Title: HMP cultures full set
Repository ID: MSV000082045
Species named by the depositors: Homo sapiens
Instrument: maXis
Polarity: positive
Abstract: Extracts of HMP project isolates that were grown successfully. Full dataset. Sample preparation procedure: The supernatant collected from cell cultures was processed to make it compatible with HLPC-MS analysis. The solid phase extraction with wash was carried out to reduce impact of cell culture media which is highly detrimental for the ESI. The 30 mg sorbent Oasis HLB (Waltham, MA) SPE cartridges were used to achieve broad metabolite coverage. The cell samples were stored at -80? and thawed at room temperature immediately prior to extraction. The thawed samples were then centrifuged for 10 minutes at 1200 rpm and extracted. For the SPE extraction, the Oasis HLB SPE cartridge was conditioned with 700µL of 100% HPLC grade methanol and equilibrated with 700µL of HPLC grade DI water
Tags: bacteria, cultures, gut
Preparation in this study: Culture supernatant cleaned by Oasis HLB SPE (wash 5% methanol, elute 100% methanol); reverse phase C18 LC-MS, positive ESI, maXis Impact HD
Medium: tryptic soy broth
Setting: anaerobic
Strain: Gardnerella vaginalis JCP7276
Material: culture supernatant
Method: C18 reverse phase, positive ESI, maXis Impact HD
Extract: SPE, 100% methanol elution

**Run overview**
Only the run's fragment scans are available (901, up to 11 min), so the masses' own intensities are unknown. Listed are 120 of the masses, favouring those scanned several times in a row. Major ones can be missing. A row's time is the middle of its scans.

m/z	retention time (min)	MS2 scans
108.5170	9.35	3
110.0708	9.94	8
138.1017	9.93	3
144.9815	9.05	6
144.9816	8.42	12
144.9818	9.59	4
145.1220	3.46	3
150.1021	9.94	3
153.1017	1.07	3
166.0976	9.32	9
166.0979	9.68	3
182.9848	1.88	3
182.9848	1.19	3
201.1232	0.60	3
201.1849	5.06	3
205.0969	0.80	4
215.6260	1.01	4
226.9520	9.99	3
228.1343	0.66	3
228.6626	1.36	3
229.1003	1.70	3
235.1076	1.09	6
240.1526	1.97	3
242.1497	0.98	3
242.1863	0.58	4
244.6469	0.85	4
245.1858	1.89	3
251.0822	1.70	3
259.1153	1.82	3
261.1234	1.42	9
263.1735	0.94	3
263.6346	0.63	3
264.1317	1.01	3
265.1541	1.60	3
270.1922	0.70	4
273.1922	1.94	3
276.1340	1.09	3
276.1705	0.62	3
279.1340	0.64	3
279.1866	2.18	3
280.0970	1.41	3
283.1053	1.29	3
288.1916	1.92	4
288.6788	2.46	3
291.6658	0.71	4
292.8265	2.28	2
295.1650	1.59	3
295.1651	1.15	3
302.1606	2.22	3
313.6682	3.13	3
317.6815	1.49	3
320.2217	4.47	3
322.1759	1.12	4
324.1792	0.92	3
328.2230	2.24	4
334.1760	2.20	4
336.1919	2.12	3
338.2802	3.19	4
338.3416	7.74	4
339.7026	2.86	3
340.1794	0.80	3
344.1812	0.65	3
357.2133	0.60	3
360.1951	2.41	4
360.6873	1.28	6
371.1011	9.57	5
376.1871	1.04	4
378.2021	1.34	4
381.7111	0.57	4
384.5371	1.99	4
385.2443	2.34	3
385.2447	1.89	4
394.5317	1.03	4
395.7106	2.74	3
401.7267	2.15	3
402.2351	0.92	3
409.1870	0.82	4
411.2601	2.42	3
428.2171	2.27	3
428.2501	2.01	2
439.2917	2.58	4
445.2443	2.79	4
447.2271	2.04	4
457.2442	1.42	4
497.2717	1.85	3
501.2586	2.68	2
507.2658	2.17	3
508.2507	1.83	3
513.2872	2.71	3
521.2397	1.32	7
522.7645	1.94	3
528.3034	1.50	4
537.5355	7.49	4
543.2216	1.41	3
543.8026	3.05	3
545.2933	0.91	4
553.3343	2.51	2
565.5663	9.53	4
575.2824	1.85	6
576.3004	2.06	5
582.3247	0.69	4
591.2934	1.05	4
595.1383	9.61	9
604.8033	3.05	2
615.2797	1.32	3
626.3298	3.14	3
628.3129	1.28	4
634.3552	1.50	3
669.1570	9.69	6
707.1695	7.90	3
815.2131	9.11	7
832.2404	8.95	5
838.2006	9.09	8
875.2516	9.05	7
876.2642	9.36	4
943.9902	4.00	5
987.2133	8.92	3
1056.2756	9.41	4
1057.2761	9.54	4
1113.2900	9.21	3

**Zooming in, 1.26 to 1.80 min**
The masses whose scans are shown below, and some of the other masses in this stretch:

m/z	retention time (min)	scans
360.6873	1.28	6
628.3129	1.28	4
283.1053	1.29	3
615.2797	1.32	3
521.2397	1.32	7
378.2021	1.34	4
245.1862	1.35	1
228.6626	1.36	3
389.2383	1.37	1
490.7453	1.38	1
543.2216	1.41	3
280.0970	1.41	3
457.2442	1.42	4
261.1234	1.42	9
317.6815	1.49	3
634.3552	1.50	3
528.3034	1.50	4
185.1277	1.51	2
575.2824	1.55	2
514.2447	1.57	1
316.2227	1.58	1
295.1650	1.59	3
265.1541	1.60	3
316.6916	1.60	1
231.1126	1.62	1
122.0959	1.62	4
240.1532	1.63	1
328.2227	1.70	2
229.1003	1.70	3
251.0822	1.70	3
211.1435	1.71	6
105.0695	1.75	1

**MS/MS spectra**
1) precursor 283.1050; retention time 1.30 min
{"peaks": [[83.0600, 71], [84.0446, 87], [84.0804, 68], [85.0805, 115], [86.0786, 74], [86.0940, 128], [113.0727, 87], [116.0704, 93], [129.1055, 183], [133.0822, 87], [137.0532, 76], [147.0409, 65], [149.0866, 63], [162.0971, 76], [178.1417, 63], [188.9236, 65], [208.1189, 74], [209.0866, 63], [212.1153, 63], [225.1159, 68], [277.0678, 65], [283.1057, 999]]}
Composition C14H16N2NaO3+; not identified further. Another ion of the same compound would help confirm this.

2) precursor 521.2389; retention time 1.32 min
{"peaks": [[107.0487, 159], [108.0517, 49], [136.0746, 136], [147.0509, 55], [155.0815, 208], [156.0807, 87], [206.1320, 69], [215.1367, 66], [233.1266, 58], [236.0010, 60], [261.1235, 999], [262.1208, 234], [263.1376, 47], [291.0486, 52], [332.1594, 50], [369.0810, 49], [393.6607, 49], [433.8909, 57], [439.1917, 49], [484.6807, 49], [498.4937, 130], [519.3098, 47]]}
Composition C28H33N4O6+; not identified further. A better scan would help confirm this. Estimated probability 0.98.
Peak assignments:
- 369.0810 C17H13N4O6+
- 332.1594 C17H22N3O4+
- 263.1376 C14H19N2O3+
- 262.1208 C18H16NO+
- 261.1235 C14H17N2O3+
- 233.1266 C13H17N2O2+
- 215.1367 C10H19N2O3+
- 156.0807 C11H10N+
- 155.0815 C7H11N2O2+
- 136.0746 C8H10NO+
- 107.0487 C7H7O+

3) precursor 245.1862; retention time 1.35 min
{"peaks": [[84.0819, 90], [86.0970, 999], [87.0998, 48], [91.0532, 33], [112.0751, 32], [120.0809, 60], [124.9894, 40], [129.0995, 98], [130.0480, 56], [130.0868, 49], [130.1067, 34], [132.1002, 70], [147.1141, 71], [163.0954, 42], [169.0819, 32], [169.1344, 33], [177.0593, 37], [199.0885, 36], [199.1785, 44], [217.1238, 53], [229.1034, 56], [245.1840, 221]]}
Ion C12H25N2O3+, likely [M+H]+ of C12H24N2O3; structure open. Estimated probability 0.84. Class: Carboxylic acids and derivatives. A better scan would help confirm this.
Ranked candidates for C12H24N2O3 [M+H]+:
- 0.09 Leucylleucine, CC(C)CC(N)C(=O)NC(CC(C)C)C(=O)O
- 0.05 H-Leu-Ile-OH, CCC(C)C(NC(=O)C(N)CC(C)C)C(=O)O
- 0.86 something else
Peak assignments:
- 245.1840 C12H25N2O3+ precursor
- 199.1785 C11H23N2O+ (loss of CH2O2)
- 130.0868 C6H12NO2+
- 120.0809 C8H10N+
- 86.0970 C5H12N+

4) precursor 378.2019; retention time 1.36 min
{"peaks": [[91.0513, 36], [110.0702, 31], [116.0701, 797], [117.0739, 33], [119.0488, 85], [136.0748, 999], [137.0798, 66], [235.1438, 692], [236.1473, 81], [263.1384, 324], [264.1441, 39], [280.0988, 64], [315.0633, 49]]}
Tentatively Tyr-Val-Pro, CC(C)C(NC(=O)C(N)Cc1ccc(O)cc1)C(=O)N1CCCC1C(=O)O or a related isomer (C19H27N3O5, [M+H]+). Estimated probability 0.69. Class: Carboxylic acids and derivatives.
Peak assignments:
- 263.1384 C14H19N2O3+
- 235.1438 C13H19N2O2+
- 136.0748 C8H10NO+
- 119.0488 C8H7O+
- 116.0701 C5H10NO2+

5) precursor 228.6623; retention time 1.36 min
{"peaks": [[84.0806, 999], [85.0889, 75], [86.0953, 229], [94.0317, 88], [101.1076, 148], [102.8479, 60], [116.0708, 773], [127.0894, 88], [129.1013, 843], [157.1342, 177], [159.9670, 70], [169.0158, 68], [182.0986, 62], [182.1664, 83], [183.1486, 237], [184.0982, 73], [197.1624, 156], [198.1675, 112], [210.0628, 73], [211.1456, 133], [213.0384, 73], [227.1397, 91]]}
Unassigned.

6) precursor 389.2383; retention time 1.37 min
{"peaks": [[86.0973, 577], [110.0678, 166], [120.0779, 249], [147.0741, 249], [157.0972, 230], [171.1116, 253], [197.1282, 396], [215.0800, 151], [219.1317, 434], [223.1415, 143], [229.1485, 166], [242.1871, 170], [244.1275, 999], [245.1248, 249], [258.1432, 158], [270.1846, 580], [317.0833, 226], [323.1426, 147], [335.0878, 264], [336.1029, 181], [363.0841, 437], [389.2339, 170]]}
Tentative composition C17H33N4O6+. A better scan would help confirm this. Estimated probability 0.71.
Peak assignments:
- 389.2339 C17H33N4O6+ precursor
- 270.1846 C16H22N4+•
- 258.1432 C11H20N3O4+
- 245.1248 C9H17N4O4+
- 244.1275 C10H18N3O4+
- 219.1317 C9H19N2O4+
- 197.1282 C10H17N2O2+
- 171.1116 C8H15N2O2+
- 157.0972 C7H13N2O2+
- 86.0973 C5H12N+

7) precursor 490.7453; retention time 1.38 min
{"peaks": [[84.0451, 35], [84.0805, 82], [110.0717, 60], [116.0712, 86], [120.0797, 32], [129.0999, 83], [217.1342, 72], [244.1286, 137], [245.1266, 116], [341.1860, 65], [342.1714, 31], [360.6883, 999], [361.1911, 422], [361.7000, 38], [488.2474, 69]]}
Small ions: 116.0712 C5H10NO2+, 84.0805 C5H10N+.

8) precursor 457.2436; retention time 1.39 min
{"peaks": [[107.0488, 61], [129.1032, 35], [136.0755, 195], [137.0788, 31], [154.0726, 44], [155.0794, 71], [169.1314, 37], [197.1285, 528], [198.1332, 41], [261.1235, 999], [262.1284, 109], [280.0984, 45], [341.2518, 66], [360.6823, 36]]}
Tentatively Mabetailiamide, CC(C)C1NC(=O)C2CCCN2C(=O)C(Cc2ccc(O)cc2)NC(=O)C2CCCN2C1=O or a related isomer (C24H32N4O5, [M+H]+). Estimated probability 0.58. Class: Carboxylic acids and derivatives.
Peak assignments:
- 261.1235 C14H17N2O3+
- 197.1285 C10H17N2O2+
- 136.0755 C8H10NO+
- 107.0488 C7H7O+

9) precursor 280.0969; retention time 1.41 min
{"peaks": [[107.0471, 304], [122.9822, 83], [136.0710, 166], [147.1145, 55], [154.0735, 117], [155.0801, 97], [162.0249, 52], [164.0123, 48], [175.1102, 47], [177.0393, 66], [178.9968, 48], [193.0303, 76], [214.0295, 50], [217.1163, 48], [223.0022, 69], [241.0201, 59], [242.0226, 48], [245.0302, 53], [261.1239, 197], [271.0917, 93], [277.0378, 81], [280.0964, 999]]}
Tentative composition C17H14NO3+. Possibly formed in the source.

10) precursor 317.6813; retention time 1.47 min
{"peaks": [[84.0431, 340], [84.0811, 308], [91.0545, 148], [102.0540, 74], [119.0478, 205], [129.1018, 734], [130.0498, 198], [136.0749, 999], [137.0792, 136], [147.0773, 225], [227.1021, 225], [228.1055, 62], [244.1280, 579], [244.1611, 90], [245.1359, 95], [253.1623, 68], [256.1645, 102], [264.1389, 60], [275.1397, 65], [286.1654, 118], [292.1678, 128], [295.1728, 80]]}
Small ions: 102.0540 C4H8NO2+, 91.0545 C7H7+, 84.0811 C5H10N+.

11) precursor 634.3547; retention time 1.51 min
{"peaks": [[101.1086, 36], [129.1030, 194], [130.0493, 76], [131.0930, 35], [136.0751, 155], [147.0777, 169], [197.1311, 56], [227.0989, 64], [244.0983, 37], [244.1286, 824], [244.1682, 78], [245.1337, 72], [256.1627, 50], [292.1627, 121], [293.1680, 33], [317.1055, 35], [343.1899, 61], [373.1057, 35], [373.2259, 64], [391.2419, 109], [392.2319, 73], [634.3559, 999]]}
Tentative composition C30H48N7O8+. Estimated probability 0.58.
Peak assignments:
- 634.3559 C30H48N7O8+ precursor
- 392.2319 C24H30N3O2+
- 373.2259 C13H33N4O8+
- 317.1055 C23H13N2+
- 244.1682 C16H22NO+
- 227.0989 C5H15N4O6+
- 197.1311 C15H17+
- 147.0777 C8H9N3+•
- 136.0751 C8H10NO+
- 131.0930 C4H11N4O+
- 130.0493 C5H8NO3+
- 129.1030 C6H13N2O+

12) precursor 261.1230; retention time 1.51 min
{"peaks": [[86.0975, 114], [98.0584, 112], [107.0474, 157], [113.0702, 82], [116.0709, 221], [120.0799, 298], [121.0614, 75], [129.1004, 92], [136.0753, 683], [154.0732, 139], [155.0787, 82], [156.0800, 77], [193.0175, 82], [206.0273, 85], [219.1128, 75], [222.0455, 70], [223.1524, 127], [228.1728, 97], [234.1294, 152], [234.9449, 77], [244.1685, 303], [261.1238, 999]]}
[M+H]+ of C14H16N2O3; probably cyclo(tyrosyl-prolyl), O=C1NC(Cc2ccc(O)cc2)C(=O)N2CCCC12 or a near isomer. Estimated probability 0.81. Class: Carboxylic acids and derivatives. A better scan would help confirm this.
Peak assignments:
- 261.1238 C14H17N2O3+ precursor
- 219.1128 C12H15N2O2+ (loss of C2H2O)
- 156.0800 C11H10N+
- 154.0732 C7H10N2O2+•
- 136.0753 C8H10NO+
- 121.0614 C3H9N2O3+
- 120.0799 C8H10N+
- 116.0709 C5H10NO2+
- 113.0702 C5H9N2O+

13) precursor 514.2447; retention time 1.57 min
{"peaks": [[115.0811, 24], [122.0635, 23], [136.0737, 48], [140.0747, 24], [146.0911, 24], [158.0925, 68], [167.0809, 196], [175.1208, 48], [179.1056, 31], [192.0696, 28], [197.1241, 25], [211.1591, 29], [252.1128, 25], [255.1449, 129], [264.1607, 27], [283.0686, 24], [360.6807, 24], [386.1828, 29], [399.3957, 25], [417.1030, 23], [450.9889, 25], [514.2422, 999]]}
Ion C21H36N7O6S+, likely [M+H]+ of C21H35N7O6S; structure open. A better scan would help confirm this. Estimated probability 0.77.
Peak assignments:
- 514.2422 C21H36N7O6S+ precursor
- 255.1449 C11H19N4O3+
- 197.1241 C5H17N4O4+
- 192.0696 C7H14NO3S+
- 167.0809 C8H11N2O2+
- 158.0925 C6H12N3O2+
- 146.0911 C5H12N3O2+
- 122.0635 C4H12NOS+

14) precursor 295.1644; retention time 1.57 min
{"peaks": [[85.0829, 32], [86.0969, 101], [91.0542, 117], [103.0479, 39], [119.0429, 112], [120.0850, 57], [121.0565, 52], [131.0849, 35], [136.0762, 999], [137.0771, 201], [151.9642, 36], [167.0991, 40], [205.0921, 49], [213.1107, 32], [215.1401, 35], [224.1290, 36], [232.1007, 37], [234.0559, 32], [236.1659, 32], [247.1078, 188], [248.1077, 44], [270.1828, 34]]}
Tentatively H-Tyr-Leu-OH, CC(C)CC(NC(=O)C(N)Cc1ccc(O)cc1)C(=O)O or a related isomer (C15H22N2O4, [M+H]+). Estimated probability 0.54. Class: Carboxylic acids and derivatives. A better scan would help confirm this.
Ranked candidates for C15H22N2O4 [M+H]+:
- 0.04 H-Tyr-Leu-OH, CC(C)CC(NC(=O)C(N)Cc1ccc(O)cc1)C(=O)O
- 0.03 H-Tyr-Ile-OH, CCC(C)C(NC(=O)C(N)Cc1ccc(O)cc1)C(=O)O
- 0.03 CCCCC(NC(=O)C(N)Cc1ccc(O)cc1)C(=O)O
- 0.90 something else
Peak assignments:
- 247.1078 C13H15N2O3+
- 136.0762 C8H10NO+
- 91.0542 C7H7+
- 86.0969 C5H12N+

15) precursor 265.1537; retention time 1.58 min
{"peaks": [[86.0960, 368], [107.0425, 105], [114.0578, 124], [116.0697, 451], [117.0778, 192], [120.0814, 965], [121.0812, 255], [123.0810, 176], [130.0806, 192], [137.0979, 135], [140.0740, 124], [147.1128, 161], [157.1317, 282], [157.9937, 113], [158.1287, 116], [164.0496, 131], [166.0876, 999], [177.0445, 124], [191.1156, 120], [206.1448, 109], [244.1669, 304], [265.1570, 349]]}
Composition C14H21N2O3+; not identified further. A better scan would help confirm this.

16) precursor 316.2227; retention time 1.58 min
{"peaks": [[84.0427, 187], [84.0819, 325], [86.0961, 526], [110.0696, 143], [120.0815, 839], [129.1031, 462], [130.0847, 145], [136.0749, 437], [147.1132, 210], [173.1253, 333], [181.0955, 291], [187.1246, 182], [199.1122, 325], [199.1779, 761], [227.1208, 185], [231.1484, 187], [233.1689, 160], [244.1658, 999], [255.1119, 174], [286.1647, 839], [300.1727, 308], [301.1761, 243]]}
Tentative composition C15H30N3O4+. A better scan would help confirm this.

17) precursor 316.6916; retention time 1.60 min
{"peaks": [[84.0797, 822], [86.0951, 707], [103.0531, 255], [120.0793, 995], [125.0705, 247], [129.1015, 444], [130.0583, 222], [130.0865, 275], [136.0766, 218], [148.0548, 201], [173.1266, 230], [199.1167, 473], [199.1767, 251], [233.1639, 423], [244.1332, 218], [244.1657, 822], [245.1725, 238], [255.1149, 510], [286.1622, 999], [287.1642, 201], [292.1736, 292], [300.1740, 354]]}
Small ions: 86.0951 C5H12N+, 84.0797 C5H10N+.

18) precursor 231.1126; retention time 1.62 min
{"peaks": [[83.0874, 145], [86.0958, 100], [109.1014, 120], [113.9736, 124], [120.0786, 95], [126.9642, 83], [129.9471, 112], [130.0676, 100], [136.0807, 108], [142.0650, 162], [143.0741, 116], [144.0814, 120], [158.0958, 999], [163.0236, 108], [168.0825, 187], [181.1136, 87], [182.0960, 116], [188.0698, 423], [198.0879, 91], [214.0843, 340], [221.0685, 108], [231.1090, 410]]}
Tentatively Tetrahydroharman-3-carboxylic acid, CC1NC(C(=O)O)Cc2c1[nH]c1ccccc21 or a related isomer (C13H14N2O2, [M+H]+). Estimated probability 0.58.
Ranked candidates for C13H14N2O2 [M+H]+:
- 0.35 Tetrahydroharman-3-carboxylic acid, CC1NC(C(=O)O)Cc2c1[nH]c1ccccc21
- 0.65 something else
Peak assignments:
- 214.0843 C13H12NO2+ (loss of NH3)
- 188.0698 C11H10NO2+ (loss of C2H5N)
- 158.0958 C11H12N+ (loss of C2H3NO2)
- 144.0814 C10H10N+ (loss of C3H5NO2)
- 142.0650 C10H8N+ (loss of C3H7NO2)

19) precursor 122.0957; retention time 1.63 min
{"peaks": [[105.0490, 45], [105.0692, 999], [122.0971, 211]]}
Tentative composition C8H12N+. A better scan would help confirm this. Estimated probability 0.84.
Peak assignments:
- 122.0971 C8H12N+ precursor
- 105.0692 C8H9+ (loss of NH3)

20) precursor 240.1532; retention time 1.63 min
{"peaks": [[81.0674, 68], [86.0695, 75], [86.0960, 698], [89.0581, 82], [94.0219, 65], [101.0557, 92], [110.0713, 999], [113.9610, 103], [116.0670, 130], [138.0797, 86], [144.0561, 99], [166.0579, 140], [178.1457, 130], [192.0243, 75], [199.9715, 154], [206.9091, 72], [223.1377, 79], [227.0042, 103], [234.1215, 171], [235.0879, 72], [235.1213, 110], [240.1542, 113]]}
Small ions: 86.0960 C5H12N+.

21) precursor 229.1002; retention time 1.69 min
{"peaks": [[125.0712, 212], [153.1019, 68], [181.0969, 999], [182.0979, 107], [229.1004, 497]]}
Tentatively cyclo(methionylpropyl), CSCCC1NC(=O)C2CCCN2C1=O or a related isomer (C10H16N2O2S, [M+H]+). Estimated probability 0.60.
Peak assignments:
- 229.1004 C10H17N2O2S+ precursor
- 181.0969 C9H13N2O2+ (loss of CH4S)
- 153.1019 C8H13N2O+ (loss of C2H4OS)
- 125.0712 C6H9N2O+

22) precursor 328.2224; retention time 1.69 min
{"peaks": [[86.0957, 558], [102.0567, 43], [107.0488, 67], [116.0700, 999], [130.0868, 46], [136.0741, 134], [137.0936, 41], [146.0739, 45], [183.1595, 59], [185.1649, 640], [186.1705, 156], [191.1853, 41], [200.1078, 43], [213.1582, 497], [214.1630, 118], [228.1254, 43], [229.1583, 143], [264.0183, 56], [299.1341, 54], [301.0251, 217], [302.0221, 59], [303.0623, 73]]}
Ion C16H30N3O4+, likely [M+H]+ of C16H29N3O4; structure open. Estimated probability 0.95. Class: Carboxylic acids and derivatives.
Ranked candidates for C16H29N3O4 [M+H]+:
- 0.29 Val-Leu-Pro, CC(C)CC(NC(=O)C(N)C(C)C)C(=O)N1CCCC1C(=O)O
- 0.14 Val-Ile-Pro, CCC(C)C(NC(=O)C(N)C(C)C)C(=O)N1CCCC1C(=O)O
- 0.06 Ile-Val-Pro, CCC(C)C(N)C(=O)NC(C(=O)N1CCCC1C(=O)O)C(C)C
- 0.05 Leu-Val-Pro, CC(C)CC(N)C(=O)NC(C(=O)N1CCCC1C(=O)O)C(C)C
- 0.46 something else
Peak assignments:
- 229.1583 C14H19N3+•
- 213.1582 C11H21N2O2+
- 200.1078 C13H14NO+
- 185.1649 C10H21N2O+
- 136.0741 C8H10NO+
- 130.0868 C6H12NO2+
- 116.0700 C5H10NO2+
- 107.0488 C7H7O+
- 86.0957 C5H12N+

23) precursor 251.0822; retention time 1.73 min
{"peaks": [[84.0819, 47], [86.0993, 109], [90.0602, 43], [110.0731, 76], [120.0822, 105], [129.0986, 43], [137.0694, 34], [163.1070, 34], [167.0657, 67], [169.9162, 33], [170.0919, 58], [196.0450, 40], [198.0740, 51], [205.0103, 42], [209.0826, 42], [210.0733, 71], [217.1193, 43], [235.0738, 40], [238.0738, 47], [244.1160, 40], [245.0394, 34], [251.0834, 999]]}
Comes out with scan 21, and together they fit one molecule, C10H16N2O2S, as [M+H]+ there and [M+Na]+ here. The ion is then C10H16N2NaO2S+.

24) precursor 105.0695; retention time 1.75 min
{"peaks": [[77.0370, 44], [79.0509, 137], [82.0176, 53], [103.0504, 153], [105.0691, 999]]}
Composition C8H9+; not identified further. A better scan would help confirm this.

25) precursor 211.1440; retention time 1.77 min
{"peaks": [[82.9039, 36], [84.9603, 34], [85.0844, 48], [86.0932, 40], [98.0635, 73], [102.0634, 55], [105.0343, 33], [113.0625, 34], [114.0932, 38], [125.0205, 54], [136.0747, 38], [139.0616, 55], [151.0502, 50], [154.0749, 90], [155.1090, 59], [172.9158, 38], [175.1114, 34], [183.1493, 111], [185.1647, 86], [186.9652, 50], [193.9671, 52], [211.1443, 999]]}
Tentatively Cyclo(proline-leucine), CC(C)CC1NC(=O)C2CCCN2C1=O or a related isomer (C11H18N2O2, [M+H]+).

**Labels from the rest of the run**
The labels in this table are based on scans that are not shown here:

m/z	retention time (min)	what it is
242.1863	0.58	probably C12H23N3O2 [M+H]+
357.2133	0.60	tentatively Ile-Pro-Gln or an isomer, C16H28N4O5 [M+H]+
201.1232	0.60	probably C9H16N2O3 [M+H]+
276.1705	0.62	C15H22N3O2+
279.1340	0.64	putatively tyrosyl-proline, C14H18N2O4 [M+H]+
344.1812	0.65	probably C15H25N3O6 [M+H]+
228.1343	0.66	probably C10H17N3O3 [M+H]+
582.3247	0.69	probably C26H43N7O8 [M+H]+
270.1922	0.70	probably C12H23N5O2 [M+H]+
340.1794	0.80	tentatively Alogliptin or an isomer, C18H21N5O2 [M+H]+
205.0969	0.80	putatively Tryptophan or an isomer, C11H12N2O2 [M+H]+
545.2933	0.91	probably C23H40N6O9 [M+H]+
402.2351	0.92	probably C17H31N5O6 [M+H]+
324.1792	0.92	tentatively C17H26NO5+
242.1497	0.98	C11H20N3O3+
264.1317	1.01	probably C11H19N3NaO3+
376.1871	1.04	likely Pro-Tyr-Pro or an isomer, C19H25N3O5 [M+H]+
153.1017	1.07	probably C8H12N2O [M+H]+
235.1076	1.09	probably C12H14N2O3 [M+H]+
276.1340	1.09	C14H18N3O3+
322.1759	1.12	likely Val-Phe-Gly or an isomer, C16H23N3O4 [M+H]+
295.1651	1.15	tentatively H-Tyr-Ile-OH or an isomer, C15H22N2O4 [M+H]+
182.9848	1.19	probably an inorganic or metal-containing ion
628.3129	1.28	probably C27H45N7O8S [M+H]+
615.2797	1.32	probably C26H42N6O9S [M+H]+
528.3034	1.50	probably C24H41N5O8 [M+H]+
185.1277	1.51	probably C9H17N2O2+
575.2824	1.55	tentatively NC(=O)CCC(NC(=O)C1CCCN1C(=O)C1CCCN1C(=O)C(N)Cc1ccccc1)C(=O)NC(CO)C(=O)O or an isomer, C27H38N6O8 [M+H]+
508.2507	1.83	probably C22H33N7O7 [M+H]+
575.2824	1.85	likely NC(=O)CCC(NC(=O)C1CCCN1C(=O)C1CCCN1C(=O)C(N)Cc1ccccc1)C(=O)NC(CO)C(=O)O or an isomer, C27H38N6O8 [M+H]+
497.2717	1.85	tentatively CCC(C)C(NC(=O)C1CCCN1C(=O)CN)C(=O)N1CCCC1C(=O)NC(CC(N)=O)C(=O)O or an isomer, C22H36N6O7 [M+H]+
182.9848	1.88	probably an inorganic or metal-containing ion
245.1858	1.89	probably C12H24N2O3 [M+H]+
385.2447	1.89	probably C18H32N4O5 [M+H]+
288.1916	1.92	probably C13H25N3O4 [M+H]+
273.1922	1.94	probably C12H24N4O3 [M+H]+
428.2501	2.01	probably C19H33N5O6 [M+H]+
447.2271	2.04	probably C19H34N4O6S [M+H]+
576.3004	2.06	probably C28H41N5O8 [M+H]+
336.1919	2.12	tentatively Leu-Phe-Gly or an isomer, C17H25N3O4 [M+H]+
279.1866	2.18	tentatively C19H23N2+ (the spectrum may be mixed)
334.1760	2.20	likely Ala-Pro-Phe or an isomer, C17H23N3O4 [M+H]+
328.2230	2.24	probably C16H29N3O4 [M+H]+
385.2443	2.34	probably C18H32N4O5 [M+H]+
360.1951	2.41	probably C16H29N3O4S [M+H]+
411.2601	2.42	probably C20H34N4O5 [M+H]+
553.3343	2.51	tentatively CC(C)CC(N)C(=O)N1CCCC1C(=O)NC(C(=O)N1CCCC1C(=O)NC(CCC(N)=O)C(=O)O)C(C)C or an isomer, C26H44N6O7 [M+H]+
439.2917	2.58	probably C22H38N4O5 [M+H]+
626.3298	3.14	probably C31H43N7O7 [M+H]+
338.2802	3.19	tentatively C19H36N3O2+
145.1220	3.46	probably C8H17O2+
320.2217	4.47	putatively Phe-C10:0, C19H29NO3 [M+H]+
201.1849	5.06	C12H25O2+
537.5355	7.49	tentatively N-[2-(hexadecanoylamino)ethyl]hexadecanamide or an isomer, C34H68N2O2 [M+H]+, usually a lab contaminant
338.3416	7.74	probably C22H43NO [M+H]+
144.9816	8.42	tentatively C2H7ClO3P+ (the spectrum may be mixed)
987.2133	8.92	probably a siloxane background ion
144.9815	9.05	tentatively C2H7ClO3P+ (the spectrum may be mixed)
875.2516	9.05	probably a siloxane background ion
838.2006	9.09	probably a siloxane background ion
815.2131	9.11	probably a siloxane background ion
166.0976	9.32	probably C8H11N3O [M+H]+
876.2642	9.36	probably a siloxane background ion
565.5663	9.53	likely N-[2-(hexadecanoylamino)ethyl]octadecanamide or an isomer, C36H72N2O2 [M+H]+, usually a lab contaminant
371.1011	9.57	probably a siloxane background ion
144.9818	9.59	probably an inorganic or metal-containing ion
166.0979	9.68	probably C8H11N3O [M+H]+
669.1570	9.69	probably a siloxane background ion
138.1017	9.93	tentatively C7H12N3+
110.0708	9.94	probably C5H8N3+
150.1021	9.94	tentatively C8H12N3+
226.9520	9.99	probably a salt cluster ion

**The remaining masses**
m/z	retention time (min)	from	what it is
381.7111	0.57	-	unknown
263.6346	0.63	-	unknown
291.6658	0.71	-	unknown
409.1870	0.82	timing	probably [2M+H]+ of the molecule that gives 205.0969 (putatively Tryptophan or an isomer)
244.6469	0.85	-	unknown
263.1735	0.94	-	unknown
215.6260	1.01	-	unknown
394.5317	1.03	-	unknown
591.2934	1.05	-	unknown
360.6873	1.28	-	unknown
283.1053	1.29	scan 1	probably C14H16N2NaO3+
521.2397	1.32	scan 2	probably C28H33N4O6+
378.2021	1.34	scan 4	tentatively Tyr-Val-Pro or an isomer, C19H27N3O5 [M+H]+
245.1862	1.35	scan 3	probably C12H24N2O3 [M+H]+
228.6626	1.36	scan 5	unknown
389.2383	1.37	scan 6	tentatively C17H33N4O6+
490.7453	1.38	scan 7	unknown
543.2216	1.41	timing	probably [2M+Na]+ of the molecule that gives 261.1234 (likely cyclo(tyrosyl-prolyl) or an isomer)
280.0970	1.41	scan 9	tentatively C17H14NO3+
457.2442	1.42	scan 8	tentatively Mabetailiamide or an isomer, C24H32N4O5 [M+H]+
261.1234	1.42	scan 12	likely cyclo(tyrosyl-prolyl) or an isomer, C14H16N2O3 [M+H]+
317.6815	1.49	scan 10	unknown
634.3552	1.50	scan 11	tentatively C30H48N7O8+
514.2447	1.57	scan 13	probably C21H35N7O6S [M+H]+
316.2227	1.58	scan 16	tentatively C15H30N3O4+
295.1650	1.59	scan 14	tentatively H-Tyr-Leu-OH or an isomer, C15H22N2O4 [M+H]+
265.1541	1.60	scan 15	probably C14H21N2O3+
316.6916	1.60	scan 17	unknown
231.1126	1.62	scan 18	tentatively Tetrahydroharman-3-carboxylic acid or an isomer, C13H14N2O2 [M+H]+
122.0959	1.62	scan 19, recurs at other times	tentatively C8H12N+ (perhaps background, or a peak's tail)
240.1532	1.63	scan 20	unknown
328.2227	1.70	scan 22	probably C16H29N3O4 [M+H]+
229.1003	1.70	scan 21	tentatively cyclo(methionylpropyl) or an isomer, C10H16N2O2S [M+H]+
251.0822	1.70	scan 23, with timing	probably [M+Na]+ of the molecule that gives 229.1003 (tentatively cyclo(methionylpropyl) or an isomer)
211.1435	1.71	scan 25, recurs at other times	tentatively Cyclo(proline-leucine) or an isomer, C11H18N2O2 [M+H]+ (perhaps background, or a peak's tail)
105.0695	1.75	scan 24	probably C8H9+
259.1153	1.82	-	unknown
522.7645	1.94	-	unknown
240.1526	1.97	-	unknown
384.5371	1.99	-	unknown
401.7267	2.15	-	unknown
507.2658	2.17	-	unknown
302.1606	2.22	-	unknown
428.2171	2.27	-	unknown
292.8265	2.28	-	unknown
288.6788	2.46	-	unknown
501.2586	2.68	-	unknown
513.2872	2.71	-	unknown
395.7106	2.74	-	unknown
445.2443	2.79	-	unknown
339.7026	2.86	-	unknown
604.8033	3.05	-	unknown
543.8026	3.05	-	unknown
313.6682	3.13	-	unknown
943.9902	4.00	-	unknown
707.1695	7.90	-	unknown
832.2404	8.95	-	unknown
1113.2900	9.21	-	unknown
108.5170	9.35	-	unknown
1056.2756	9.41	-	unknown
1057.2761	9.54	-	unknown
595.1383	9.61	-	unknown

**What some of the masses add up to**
- At 0.80 min, 2 masses probably come from one molecule, putatively Tryptophan or an isomer (C11H12N2O2): 205.0969 [M+H]+ and 409.1870 [2M+H]+.
- At 1.42 min, 2 masses probably come from one molecule, likely cyclo(tyrosyl-prolyl) or an isomer (C14H16N2O3): 261.1234 [M+H]+ and 543.2216 [2M+Na]+.
- At 1.70 min, 2 masses probably come from one molecule, tentatively cyclo(methionylpropyl) or an isomer (C10H16N2O2S): 229.1003 [M+H]+ and 251.0822 [M+Na]+.